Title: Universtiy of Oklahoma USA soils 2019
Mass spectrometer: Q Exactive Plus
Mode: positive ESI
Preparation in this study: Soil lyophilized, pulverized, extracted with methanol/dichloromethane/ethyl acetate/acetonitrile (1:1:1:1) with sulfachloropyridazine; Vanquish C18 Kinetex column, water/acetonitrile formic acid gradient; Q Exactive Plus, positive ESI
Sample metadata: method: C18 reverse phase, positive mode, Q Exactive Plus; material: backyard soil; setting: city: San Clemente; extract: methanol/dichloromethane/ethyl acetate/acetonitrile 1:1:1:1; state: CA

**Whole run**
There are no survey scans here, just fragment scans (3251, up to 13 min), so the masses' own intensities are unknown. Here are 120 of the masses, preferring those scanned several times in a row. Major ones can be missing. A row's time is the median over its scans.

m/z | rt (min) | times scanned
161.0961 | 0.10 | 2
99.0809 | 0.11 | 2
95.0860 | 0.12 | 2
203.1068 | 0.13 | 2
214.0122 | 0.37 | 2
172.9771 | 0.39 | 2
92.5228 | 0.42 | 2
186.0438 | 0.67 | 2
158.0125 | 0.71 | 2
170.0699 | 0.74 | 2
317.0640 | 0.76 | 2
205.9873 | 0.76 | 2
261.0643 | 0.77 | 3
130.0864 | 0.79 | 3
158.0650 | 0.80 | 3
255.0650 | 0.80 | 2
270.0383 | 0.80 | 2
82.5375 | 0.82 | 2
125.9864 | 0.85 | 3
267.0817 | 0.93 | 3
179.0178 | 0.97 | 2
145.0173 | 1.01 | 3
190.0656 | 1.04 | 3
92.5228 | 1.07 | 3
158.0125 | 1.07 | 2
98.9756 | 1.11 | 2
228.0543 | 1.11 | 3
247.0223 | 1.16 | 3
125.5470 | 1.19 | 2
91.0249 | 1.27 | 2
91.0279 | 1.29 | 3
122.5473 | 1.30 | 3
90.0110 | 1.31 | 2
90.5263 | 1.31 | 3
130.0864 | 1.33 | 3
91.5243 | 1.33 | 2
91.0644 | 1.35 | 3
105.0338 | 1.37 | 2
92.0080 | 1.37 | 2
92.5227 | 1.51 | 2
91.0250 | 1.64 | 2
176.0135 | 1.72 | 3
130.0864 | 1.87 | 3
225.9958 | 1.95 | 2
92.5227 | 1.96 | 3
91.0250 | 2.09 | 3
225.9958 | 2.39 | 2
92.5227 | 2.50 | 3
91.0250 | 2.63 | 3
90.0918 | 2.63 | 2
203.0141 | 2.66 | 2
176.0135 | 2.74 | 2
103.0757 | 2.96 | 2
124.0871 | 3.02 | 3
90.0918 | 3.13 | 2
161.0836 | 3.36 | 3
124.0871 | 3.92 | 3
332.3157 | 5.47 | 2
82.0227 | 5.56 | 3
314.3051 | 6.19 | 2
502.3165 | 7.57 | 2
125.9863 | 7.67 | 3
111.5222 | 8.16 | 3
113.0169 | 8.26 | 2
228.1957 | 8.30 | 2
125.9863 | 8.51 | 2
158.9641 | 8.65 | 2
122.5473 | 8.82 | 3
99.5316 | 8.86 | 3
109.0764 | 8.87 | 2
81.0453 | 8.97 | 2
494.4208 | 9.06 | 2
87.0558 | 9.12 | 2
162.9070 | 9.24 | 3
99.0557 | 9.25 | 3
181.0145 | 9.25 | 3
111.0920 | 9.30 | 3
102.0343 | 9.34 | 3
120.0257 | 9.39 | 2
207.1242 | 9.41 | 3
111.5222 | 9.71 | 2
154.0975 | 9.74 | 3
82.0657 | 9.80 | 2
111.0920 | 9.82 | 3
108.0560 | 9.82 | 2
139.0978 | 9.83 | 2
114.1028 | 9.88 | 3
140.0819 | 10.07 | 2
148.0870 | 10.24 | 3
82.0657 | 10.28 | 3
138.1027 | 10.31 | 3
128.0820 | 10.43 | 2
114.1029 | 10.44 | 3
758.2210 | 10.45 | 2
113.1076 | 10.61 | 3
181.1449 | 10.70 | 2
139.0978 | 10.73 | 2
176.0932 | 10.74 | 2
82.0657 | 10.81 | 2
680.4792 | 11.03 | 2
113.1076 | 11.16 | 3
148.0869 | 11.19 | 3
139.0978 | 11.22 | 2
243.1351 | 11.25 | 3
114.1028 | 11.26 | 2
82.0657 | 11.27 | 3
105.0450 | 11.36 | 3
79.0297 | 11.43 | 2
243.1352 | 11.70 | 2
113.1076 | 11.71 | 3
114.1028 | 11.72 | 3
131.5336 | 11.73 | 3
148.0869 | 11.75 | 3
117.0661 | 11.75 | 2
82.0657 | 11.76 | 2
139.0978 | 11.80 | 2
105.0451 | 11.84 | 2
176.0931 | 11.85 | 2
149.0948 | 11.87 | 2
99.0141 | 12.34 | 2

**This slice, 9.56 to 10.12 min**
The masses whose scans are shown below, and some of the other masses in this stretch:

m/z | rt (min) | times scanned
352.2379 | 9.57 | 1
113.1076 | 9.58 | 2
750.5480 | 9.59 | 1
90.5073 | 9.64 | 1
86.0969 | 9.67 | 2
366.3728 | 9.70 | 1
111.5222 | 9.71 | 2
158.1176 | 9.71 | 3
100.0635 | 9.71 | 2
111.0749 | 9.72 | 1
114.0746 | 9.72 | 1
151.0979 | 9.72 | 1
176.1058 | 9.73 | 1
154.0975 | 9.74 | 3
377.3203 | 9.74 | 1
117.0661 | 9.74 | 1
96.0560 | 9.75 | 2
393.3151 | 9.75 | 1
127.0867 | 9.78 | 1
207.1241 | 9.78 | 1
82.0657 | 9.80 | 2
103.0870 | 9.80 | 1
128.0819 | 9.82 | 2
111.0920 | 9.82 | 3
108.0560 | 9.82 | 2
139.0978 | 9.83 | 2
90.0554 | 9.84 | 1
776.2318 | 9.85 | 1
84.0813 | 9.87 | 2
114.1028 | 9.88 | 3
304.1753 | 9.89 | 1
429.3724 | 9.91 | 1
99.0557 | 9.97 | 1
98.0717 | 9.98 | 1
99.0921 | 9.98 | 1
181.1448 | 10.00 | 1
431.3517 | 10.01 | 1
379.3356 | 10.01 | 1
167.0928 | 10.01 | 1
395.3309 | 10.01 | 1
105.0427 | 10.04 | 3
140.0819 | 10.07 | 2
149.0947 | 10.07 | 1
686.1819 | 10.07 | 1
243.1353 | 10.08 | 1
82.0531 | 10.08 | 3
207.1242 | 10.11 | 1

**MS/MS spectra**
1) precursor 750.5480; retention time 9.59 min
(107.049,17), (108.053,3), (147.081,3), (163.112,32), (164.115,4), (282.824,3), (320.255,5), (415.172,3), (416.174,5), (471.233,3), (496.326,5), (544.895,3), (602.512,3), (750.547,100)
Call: Probably HexCer 35:2;O3, C41H77NO9, as [M+Na]+. This ion alone may not settle the call. Estimated probability 0.89.
Peak assignments:
107.049: C7H7O+
147.081: C10H11O+
163.112: C11H15O+
320.255: C18H35NNaO2+
602.512: C36H69NNaO4+
750.547: C41H77NNaO9+ precursor

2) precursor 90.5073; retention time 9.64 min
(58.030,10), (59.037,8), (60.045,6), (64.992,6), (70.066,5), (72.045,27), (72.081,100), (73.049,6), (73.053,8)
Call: No formula scored well. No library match.

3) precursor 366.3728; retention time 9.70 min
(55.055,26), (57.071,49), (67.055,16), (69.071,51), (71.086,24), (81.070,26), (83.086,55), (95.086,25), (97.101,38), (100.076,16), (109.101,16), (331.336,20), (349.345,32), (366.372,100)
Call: C24H48NO+; most likely C24H47NO as [M+H]+. No structure assigned. Estimated probability 0.95. Likely class: Fatty Acyls.
Peak assignments:
55.055: C4H7+
57.071: C4H9+
67.055: C5H7+
69.071: C5H9+
71.086: C5H11+
81.070: C6H9+
83.086: C6H11+
95.086: C7H11+
97.101: C7H13+
100.076: C5H10NO+
109.101: C8H13+
331.336: C24H43+ loss of H2O + NH3
366.372: C24H48NO+ precursor

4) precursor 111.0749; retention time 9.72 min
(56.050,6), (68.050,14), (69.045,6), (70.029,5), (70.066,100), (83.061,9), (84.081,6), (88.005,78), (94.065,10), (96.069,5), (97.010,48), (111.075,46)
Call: No formula scored well. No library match.

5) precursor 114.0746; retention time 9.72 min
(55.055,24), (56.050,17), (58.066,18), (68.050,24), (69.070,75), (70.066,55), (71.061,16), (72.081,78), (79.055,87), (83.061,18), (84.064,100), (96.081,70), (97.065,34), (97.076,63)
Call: Precursor loses CH2O to 84.064. No formula scored well. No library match.

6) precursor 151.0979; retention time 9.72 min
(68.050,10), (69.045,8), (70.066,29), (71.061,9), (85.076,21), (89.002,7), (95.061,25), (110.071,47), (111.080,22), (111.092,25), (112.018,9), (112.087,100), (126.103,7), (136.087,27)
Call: Composition C7H11N4+; not identified further. Estimated probability 0.96.
Peak assignments:
68.050: C4H6N+ loss of C3H5N3
69.045: C3H5N2+ loss of C4H6N2
70.066: C4H8N+ loss of C3H3N3
71.061: C3H7N2+ loss of C4H4N2
85.076: C4H9N2+ loss of C3H2N2
95.061: C5H7N2+ loss of C2H4N2
110.071: C5H8N3+ loss of C2H3N
111.092: C6H11N2+ loss of CN2
112.087: C5H10N3+ loss of C2HN

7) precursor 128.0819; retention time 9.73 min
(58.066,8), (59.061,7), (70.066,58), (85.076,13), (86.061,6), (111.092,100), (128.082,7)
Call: Best ion formula, uncertain: C5H10N3O+. Much of the strong signal is not assigned to this ion.

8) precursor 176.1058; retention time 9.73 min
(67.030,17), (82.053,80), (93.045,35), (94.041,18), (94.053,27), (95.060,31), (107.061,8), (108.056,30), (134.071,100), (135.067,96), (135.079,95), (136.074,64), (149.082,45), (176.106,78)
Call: By mass alone: 135.067 C6H7N4+, 134.071 C7H8N3+, 108.056 C5H6N3+, 107.061 C6H7N2+. No formula scored well. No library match.

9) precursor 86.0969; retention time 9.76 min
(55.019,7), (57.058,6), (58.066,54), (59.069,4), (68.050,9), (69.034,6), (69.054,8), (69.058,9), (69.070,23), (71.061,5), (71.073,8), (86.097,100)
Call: C5H12N+; most likely C5H11N as [M+H]+. No structure assigned. Estimated probability 0.79. Likely class: Organonitrogen compounds.
Peak assignments:
58.066: C3H8N+ loss of C2H4
69.070: C5H9+ loss of NH3
86.097: C5H12N+ precursor
Possible structures for C5H11N [M+H]+ (probability):
pentan-3-imine, CCC(=N)CC: 0.06
pentan-2-imine, CCCC(C)=N: 0.04
other: 0.90

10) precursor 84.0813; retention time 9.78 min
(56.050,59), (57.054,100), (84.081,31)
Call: C5H10N+; most likely C5H9N as [M+H]+. No structure assigned.

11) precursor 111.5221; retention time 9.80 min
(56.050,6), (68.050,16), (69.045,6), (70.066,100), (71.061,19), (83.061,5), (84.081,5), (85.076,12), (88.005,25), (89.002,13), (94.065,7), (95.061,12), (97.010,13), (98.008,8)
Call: No formula scored well. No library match.

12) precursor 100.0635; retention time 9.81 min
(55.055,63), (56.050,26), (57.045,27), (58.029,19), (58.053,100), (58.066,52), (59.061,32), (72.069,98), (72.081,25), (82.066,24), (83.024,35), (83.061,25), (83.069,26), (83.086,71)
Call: Precursor loses CO to 72.069, C2H2O to 58.053. By mass alone: 83.061 C4H7N2+, 59.061 C2H7N2+, 58.066 C3H8N+, 58.029 C2H4NO+, 57.045 C2H5N2+, 56.050 C3H6N+, 55.055 C4H7+. No formula scored well. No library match.

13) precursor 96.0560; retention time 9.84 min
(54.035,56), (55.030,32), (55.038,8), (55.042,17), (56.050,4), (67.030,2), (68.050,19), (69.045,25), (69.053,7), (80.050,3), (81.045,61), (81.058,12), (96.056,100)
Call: Best ion formula, uncertain: C4H6N3+. Estimated probability 0.70.
Peak assignments:
54.035: C3H4N+ loss of CH2N2
55.030: C2H3N2+ loss of C2H3N
56.050: C3H6N+ loss of CN2
67.030: C3H3N2+ loss of CH3N
69.045: C3H5N2+ loss of HCN
96.056: C4H6N3+ precursor
Possible structures for C4H5N3 [M+H]+ (probability):
2-aminopyrimidine, Nc1ncccn1: 0.14
other: 0.86

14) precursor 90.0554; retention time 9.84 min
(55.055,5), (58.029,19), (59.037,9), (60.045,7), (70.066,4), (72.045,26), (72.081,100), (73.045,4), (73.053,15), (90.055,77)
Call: Best ion formula, uncertain: C3H8NO2+.

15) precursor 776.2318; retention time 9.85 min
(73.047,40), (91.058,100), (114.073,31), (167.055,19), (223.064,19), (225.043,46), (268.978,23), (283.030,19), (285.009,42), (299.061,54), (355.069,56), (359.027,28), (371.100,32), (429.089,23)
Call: Likely siloxane background ion. Estimated probability 0.95.

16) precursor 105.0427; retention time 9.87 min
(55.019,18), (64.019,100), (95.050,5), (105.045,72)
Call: Best ion formula, uncertain: C6H5N2+. Estimated probability 0.80.
Peak assignments:
64.019: C4H2N+ loss of C2H3N
105.045: C6H5N2+ precursor

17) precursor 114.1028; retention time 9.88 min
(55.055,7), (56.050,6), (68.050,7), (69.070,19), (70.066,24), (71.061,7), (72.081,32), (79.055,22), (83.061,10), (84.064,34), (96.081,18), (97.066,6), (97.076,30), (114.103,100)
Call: Composition C5H12N3+; not identified further. Estimated probability 0.99.
Peak assignments:
55.055: C4H7+ loss of CH5N3
56.050: C3H6N+ loss of C2H6N2
68.050: C4H6N+ loss of CH6N2
70.066: C4H8N+ loss of CH4N2
71.061: C3H7N2+ loss of C2H5N
72.081: C4H10N+ loss of CH2N2
83.061: C4H7N2+ loss of CH5N
97.076: C5H9N2+ loss of NH3
114.103: C5H12N3+ precursor

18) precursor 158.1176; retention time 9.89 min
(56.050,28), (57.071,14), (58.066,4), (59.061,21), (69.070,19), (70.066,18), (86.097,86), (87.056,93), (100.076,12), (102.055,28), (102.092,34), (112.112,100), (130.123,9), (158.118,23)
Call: C8H16NO2+; most likely C8H15NO2 as [M+H]+. No structure assigned. Estimated probability 0.85.
Peak assignments:
56.050: C3H6N+
57.071: C4H9+
58.066: C3H8N+
69.070: C5H9+ loss of C3H7NO2
70.066: C4H8N+ loss of C4H8O2
86.097: C5H12N+ loss of C3H4O2
100.076: C5H10NO+ loss of C3H6O
102.055: C4H8NO2+ loss of C4H8
102.092: C5H12NO+ loss of C3H4O
112.112: C7H14N+ loss of CH2O2
130.123: C7H16NO+ loss of CO
158.118: C8H16NO2+ precursor
Possible structures for C8H15NO2 [M+H]+ (probability):
2-(ethenylamino)-4-methylpentanoic acid, C=CNC(CC(C)C)C(=O)O: 0.13
2-methyl-4-(2-methylpropyl)-1,3-oxazolidin-5-one, CC(C)CC1NC(C)OC1=O: 0.04
other: 0.83

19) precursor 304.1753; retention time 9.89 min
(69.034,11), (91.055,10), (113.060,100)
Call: Likely C=C(C)C(=O)OCCOCCOCCOC(=O)C(=C)C (C14H22O6, [M+NH4]+). Estimated probability 0.75. Likely class: Carboxylic acids and derivatives.
Peak assignments:
69.034: C4H5O+ (*C(=O)C(=C)C)
91.055: C7H7+
113.060: C6H9O2+ (*CCOC(=O)C(=C)C)
Possible structures for C14H22O6 [M+NH4]+ (probability):
C=C(C)C(=O)OCCOCCOCCOC(=O)C(=C)C: 0.75
other: 0.25

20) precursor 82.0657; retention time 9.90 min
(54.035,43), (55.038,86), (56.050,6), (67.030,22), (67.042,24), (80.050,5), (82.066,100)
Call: C5H8N+; most likely C5H7N as [M+H]+. No structure assigned.

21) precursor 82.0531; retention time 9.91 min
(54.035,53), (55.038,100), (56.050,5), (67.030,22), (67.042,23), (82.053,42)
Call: By mass alone: 67.030 C3H3N2+, 54.035 C3H4N+. No formula scored well. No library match.

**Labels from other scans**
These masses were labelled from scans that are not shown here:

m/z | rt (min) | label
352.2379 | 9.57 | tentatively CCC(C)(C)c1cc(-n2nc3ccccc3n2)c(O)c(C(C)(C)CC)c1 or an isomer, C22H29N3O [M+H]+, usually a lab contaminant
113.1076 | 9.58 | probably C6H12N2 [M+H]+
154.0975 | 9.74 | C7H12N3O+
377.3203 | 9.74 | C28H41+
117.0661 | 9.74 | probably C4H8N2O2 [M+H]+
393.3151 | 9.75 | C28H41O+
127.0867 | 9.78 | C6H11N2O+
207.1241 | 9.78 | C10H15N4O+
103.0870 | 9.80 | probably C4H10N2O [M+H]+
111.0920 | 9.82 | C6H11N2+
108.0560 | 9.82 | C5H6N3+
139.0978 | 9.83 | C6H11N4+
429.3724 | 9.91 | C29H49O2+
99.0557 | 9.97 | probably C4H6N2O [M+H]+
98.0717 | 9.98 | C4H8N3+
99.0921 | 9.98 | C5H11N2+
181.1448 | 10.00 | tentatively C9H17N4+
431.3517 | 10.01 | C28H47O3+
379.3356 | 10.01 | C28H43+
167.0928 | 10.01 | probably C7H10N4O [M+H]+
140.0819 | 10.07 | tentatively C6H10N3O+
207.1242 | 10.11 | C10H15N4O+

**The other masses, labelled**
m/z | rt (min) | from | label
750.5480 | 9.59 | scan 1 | likely HexCer 35:2;O3, C41H77NO9 [M+Na]+
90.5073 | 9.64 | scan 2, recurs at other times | not assigned (perhaps background, or a peak's tail)
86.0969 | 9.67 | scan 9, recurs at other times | probably C5H11N [M+H]+ (perhaps background, or a peak's tail)
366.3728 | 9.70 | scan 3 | probably C24H47NO [M+H]+
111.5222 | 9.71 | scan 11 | not assigned
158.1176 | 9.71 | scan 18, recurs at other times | probably C8H15NO2 [M+H]+ (perhaps background, or a peak's tail)
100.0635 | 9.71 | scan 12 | not assigned
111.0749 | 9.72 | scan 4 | not assigned
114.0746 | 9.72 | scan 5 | not assigned
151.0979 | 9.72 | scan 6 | C7H11N4+
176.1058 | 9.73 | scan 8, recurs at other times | not assigned (perhaps background, or a peak's tail)
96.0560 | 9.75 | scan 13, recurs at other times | tentatively C4H6N3+ (perhaps background, or a peak's tail)
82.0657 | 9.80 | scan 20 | probably C5H7N [M+H]+
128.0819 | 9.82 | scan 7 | tentatively C5H10N3O+ (the spectrum may be mixed)
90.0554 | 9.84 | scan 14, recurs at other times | tentatively C3H8NO2+ (perhaps background, or a peak's tail)
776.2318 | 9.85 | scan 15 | probably a siloxane background ion
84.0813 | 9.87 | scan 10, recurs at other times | probably C5H9N [M+H]+ (perhaps background, or a peak's tail)
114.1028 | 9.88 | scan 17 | C5H12N3+
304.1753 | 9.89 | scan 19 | likely C=C(C)C(=O)OCCOCCOCCOC(=O)C(=C)C, C14H22O6 [M+NH4]+, usually a lab contaminant
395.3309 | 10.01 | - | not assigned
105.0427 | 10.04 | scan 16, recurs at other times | tentatively C6H5N2+ (perhaps background, or a peak's tail)
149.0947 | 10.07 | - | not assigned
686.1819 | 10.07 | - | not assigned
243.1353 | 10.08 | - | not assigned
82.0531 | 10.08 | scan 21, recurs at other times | not assigned (perhaps background, or a peak's tail)